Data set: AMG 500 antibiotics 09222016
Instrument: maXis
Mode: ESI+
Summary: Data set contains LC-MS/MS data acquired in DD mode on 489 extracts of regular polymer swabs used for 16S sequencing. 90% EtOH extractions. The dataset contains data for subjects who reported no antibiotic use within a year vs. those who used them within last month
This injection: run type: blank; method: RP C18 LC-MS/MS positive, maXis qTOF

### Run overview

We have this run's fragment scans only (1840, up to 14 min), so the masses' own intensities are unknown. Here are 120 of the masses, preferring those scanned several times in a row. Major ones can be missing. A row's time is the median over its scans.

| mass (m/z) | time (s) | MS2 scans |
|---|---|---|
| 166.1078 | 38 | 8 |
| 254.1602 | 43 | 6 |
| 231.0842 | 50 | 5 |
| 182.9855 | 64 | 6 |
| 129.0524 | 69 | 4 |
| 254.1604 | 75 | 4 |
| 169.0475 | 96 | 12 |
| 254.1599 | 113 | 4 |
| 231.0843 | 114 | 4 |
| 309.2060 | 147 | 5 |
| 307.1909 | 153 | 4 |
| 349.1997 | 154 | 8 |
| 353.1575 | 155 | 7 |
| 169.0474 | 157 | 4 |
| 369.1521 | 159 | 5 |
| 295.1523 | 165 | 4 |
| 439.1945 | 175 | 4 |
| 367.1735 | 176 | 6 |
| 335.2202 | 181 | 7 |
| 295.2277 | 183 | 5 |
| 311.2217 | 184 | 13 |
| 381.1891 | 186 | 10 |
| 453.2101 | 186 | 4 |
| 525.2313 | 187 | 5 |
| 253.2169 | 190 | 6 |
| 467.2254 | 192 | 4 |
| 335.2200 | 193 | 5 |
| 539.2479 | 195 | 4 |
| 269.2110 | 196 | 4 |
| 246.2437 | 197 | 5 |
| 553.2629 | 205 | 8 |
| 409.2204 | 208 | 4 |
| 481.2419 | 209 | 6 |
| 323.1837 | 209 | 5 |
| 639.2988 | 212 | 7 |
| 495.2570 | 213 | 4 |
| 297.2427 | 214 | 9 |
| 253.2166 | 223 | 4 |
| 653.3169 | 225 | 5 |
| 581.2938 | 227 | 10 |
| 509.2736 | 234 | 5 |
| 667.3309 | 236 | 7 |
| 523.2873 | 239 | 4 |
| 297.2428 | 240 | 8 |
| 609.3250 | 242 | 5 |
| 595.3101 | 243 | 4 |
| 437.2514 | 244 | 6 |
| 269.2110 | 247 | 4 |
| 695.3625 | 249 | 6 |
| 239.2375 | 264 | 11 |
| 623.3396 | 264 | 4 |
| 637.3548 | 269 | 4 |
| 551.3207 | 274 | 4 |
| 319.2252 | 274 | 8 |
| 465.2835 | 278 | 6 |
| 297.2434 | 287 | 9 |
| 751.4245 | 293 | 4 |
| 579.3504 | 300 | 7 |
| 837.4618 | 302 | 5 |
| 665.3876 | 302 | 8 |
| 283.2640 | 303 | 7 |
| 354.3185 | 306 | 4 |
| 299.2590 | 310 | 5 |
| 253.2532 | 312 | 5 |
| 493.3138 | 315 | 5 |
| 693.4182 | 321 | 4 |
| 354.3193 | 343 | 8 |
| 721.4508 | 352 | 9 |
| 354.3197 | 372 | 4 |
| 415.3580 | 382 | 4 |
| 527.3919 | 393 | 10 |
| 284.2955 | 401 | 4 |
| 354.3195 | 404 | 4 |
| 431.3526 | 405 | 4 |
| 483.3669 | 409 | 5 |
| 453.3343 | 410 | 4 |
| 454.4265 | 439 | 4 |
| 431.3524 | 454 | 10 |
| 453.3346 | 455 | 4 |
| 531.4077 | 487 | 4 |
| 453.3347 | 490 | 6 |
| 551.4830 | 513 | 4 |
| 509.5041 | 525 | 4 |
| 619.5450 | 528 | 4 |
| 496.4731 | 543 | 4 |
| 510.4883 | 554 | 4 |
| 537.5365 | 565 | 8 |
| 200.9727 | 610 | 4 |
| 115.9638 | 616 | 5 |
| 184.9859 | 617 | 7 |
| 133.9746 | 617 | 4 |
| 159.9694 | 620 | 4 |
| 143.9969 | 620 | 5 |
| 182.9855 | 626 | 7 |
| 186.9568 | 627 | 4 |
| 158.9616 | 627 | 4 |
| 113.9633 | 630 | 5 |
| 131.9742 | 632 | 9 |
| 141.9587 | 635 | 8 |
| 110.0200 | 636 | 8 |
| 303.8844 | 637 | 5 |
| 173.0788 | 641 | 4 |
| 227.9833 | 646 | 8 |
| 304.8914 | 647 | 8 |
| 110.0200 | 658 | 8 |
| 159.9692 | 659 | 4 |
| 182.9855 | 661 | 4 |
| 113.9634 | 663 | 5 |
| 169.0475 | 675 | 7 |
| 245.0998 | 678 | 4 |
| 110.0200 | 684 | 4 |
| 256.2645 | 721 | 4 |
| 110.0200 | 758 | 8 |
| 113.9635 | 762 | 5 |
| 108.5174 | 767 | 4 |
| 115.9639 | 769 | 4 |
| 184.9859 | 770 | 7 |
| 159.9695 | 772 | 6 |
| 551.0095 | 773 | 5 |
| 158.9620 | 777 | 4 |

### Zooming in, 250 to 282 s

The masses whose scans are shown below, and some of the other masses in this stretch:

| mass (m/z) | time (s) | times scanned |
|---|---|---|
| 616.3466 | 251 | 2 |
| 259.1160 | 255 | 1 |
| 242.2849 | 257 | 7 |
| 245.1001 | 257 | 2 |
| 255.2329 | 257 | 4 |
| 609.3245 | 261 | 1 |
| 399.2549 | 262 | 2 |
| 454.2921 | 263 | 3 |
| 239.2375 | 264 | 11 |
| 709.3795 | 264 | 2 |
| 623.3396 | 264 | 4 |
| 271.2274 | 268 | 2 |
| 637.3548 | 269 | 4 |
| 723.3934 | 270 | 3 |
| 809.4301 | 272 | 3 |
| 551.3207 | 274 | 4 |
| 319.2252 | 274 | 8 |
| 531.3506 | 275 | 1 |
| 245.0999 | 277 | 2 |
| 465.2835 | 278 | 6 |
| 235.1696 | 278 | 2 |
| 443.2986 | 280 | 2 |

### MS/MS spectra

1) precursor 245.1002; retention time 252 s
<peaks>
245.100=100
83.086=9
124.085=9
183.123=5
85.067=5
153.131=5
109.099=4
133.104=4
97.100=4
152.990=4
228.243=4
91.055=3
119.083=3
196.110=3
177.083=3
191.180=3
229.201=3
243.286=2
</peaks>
By mass alone: 91.055 C7H7+, 83.086 C6H11+. Possible markers: 91.055 (benzyl or tropylium). No formula scored well. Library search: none.

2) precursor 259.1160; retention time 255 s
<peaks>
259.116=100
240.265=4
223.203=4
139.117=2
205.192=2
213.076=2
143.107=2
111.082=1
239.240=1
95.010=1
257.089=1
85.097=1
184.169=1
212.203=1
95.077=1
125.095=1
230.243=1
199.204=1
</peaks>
By mass alone: 143.107 C8H15O2+. No formula scored well. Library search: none.

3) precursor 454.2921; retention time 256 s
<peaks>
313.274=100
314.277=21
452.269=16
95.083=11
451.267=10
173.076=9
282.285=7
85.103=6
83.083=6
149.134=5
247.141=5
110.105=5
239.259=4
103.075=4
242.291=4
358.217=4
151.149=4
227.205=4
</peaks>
Assigned ions: 313.274 C19H37O3+, 103.075 C5H11O2+. Level 3: LPE 16:0 | C21H44NO7P | [M+H]+. The spectrum gives chain length, not branching or attachment site.

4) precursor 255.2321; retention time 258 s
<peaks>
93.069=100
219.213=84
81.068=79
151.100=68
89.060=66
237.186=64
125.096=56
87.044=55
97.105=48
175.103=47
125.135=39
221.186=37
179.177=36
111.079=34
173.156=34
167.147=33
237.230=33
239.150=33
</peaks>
Ion formula probably C16H31O2+. Much of the strong signal is not assigned to this ion.

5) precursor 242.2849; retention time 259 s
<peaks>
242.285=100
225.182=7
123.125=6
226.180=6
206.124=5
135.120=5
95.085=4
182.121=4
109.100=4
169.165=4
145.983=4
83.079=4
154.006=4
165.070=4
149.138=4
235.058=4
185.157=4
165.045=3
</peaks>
Ion formula probably C16H36N+.

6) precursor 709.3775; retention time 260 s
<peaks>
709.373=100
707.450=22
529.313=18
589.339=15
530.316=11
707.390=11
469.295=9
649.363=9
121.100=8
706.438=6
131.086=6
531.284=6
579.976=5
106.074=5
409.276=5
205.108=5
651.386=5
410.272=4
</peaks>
Mass differences fit C6H12O6 to 529.313. By mass alone: 131.086 C10H11+. No formula scored well. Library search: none.

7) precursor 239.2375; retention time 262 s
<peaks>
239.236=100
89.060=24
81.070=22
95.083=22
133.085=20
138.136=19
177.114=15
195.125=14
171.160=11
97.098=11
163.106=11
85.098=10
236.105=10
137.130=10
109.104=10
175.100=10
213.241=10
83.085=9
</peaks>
Ion formula probably C16H31O+. Much of the strong signal is not assigned to this ion.

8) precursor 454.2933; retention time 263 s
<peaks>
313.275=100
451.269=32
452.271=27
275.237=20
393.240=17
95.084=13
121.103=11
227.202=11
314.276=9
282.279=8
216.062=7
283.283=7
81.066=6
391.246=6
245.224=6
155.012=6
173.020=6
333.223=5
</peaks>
Assigned product ions: 313.275 C19H37O3+, 275.237 C19H31O+. lysophosphatidylethanolamine; LPE 16:0; C21H44NO7P; [M+H]+. Branching and the place of the chain on the backbone are not determined.

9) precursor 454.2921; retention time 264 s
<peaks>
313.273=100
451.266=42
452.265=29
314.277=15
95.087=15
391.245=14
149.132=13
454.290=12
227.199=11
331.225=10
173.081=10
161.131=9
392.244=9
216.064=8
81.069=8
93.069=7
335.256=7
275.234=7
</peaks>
Fragments are those of a lysophosphatidylethanolamine. Mass fits LPE 16:0, C21H44NO7P, as [M+H]+.

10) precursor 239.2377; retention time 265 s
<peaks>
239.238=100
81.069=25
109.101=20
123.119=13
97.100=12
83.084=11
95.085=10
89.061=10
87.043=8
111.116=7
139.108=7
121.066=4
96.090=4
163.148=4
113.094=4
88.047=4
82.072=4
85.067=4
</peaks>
Fragments: 109.101 C8H13+, 81.069 C6H9+. Ion formula probably C16H31O+.

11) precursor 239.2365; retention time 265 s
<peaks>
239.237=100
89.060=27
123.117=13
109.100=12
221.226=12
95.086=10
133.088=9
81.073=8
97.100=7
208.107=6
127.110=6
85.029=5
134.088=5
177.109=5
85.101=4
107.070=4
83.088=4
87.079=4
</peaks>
Mass differences fit H2O to 221.226. Ion formula probably C16H31O+.

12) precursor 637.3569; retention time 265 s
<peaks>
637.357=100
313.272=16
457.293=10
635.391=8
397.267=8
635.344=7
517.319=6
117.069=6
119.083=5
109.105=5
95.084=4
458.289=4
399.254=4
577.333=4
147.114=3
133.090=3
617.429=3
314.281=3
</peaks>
Mass differences fit C2H4O2 to 577.333, C6H12O6 to 457.293. By mass alone: 117.069 C9H9+. No formula scored well. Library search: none.

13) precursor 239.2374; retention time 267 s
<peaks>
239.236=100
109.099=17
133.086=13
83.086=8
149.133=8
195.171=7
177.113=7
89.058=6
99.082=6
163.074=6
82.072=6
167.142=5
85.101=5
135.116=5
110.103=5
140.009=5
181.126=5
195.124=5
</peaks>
Ion formula probably C16H31O+.

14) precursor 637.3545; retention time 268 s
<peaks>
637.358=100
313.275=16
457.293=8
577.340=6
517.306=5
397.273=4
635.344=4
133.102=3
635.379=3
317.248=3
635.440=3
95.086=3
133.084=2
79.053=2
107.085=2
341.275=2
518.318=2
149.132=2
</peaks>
Mass differences fit C6H12O6 to 457.293. By mass alone: 149.132 C11H17+, 133.102 C10H13+, 107.085 C8H11+, 95.086 C7H11+. No formula scored well. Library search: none.

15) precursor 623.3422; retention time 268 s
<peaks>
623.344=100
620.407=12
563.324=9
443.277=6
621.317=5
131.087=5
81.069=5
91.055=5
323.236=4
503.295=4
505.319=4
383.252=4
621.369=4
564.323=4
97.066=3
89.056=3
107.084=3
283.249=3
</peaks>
Mass differences fit C2H4O2 to 563.324, C6H12O6 to 443.277. Fragment formulas: 563.324 C31H47O9+, 443.277 C27H39O5+, 81.069 C6H9+. Ion formula probably C33H51O11+.

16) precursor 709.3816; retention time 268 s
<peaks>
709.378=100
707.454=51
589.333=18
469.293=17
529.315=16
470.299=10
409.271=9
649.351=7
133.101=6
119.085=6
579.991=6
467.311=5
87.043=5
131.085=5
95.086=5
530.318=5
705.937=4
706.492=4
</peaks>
Mass differences fit C6H12O6 to 529.315. By mass alone: 133.101 C10H13+, 131.085 C10H11+, 95.086 C7H11+. No formula scored well. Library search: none.

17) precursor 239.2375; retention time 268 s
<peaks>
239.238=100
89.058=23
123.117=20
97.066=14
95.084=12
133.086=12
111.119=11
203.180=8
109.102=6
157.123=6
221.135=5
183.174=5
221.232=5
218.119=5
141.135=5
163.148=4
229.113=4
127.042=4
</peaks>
Mass differences fit C4H8 to 183.174. Ion formula probably C16H31O+.

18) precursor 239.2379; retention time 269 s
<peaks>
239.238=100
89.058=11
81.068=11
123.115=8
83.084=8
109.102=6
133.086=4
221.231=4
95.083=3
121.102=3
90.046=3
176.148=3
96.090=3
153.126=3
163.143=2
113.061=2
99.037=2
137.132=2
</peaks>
Ion formula probably C16H31O+. A better scan would help confirm this.

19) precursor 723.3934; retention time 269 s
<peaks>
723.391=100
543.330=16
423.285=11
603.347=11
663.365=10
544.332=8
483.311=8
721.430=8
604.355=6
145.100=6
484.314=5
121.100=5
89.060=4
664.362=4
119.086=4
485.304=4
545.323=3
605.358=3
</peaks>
Mass differences fit C6H12O6 to 543.330. By mass alone: 119.086 C9H11+, 89.060 C4H9O2+. Possible markers: 89.060 (polyethylene glycol unit). No formula scored well. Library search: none.

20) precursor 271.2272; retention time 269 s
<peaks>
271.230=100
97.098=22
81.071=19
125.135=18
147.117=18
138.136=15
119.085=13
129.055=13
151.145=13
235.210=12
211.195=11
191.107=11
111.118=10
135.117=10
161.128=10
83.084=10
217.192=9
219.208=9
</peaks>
No formula scored well. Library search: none.

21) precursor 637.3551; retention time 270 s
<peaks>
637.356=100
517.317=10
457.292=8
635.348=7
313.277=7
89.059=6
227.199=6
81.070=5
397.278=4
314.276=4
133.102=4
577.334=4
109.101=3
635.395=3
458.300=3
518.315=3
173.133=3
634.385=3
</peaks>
Mass differences fit C2H4O2 to 577.334, C6H12O6 to 457.292. By mass alone: 173.133 C13H17+, 133.102 C10H13+, 109.101 C8H13+, 89.059 C4H9O2+, 81.070 C6H9+. Possible markers: 89.059 (polyethylene glycol unit). No formula scored well. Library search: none.

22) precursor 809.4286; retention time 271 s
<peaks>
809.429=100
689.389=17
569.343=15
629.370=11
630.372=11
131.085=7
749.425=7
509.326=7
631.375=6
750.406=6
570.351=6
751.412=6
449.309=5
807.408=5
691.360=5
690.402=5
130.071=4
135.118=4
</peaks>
By mass alone: 135.118 C10H15+, 131.085 C10H11+. No formula scored well. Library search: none.

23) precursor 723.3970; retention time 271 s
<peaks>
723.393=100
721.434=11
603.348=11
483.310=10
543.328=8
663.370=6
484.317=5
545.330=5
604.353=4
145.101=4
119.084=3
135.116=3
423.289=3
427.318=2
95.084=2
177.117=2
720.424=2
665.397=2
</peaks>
By mass alone: 145.101 C11H13+, 135.116 C10H15+. No formula scored well. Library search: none.

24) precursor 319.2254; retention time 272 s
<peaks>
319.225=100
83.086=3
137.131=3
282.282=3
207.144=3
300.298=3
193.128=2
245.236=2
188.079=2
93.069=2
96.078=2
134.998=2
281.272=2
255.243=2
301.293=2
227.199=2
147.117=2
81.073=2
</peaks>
Ion formula probably C20H31O3+. A better scan would help confirm this.

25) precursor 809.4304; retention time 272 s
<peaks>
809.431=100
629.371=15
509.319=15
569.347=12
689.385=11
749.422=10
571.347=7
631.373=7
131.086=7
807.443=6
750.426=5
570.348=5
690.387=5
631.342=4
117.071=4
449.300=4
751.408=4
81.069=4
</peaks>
By mass alone: 131.086 C10H11+, 117.071 C9H9+, 81.069 C6H9+. No formula scored well. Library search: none.

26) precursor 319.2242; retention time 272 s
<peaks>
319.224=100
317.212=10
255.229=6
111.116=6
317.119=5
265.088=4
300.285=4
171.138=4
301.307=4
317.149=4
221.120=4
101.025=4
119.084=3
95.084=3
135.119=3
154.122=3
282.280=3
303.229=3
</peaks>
Composition C18H32NaO3+; not identified further. Another ion of the same compound would help confirm this.

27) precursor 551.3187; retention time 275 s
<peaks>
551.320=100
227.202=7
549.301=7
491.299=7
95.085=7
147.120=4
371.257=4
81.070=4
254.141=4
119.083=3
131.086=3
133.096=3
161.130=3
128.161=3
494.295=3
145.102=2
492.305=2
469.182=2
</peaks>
Mass differences fit C2H4O2 to 491.299, C6H12O6 to 371.257. Assigned ions: 371.257 C22H36NaO3+, 95.085 C7H11+. Ion formula probably C28H48NaO9+.

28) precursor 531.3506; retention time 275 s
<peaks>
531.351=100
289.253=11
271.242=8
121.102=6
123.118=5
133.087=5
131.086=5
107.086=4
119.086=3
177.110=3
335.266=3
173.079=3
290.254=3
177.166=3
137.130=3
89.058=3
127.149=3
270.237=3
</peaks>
Tentatively CCCCCCCCCCCC(=O)OCCOCCOCCOCCOCCOCCOCCO or a related isomer (C26H52O9, [M+Na]+). Another ion of the same compound would help confirm this.

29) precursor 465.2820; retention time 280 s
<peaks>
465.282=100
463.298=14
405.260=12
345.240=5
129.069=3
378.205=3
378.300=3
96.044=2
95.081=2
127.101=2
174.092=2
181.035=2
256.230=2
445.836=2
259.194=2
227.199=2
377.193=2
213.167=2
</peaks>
Mass differences fit C2H4O2 to 405.260. By mass alone: 129.069 C10H9+. No formula scored well. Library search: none.

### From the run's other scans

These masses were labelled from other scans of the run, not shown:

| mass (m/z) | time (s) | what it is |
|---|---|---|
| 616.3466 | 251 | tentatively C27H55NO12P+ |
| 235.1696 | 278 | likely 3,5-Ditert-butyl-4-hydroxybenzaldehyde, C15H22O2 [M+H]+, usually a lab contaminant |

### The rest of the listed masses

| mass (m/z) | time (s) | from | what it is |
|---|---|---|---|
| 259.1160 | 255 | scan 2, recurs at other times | unknown (perhaps background, or a peak's tail) |
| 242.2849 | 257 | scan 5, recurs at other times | tentatively C16H36N+ (perhaps background, or a peak's tail) |
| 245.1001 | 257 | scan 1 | unknown |
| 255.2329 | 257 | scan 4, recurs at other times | tentatively C16H31O2+ (the spectrum may be mixed) (perhaps background, or a peak's tail) |
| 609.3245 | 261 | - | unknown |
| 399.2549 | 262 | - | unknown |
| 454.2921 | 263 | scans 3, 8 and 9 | LPE 16:0, C21H44NO7P [M+H]+ |
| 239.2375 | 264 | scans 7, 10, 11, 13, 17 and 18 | tentatively C16H31O+ (the spectrum may be mixed) |
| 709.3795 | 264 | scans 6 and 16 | unknown |
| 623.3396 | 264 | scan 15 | tentatively C33H51O11+ |
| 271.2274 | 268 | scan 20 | unknown |
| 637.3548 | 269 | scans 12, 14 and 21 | unknown |
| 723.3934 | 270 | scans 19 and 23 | unknown |
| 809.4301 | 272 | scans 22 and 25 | unknown |
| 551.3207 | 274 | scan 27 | tentatively C28H48NaO9+ |
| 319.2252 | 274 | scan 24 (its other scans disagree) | tentatively C20H31O3+ |
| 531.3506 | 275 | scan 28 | tentatively CCCCCCCCCCCC(=O)OCCOCCOCCOCCOCCOCCOCCO or an isomer, C26H52O9 [M+Na]+, usually a lab contaminant |
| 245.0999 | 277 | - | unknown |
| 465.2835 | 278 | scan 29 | unknown |
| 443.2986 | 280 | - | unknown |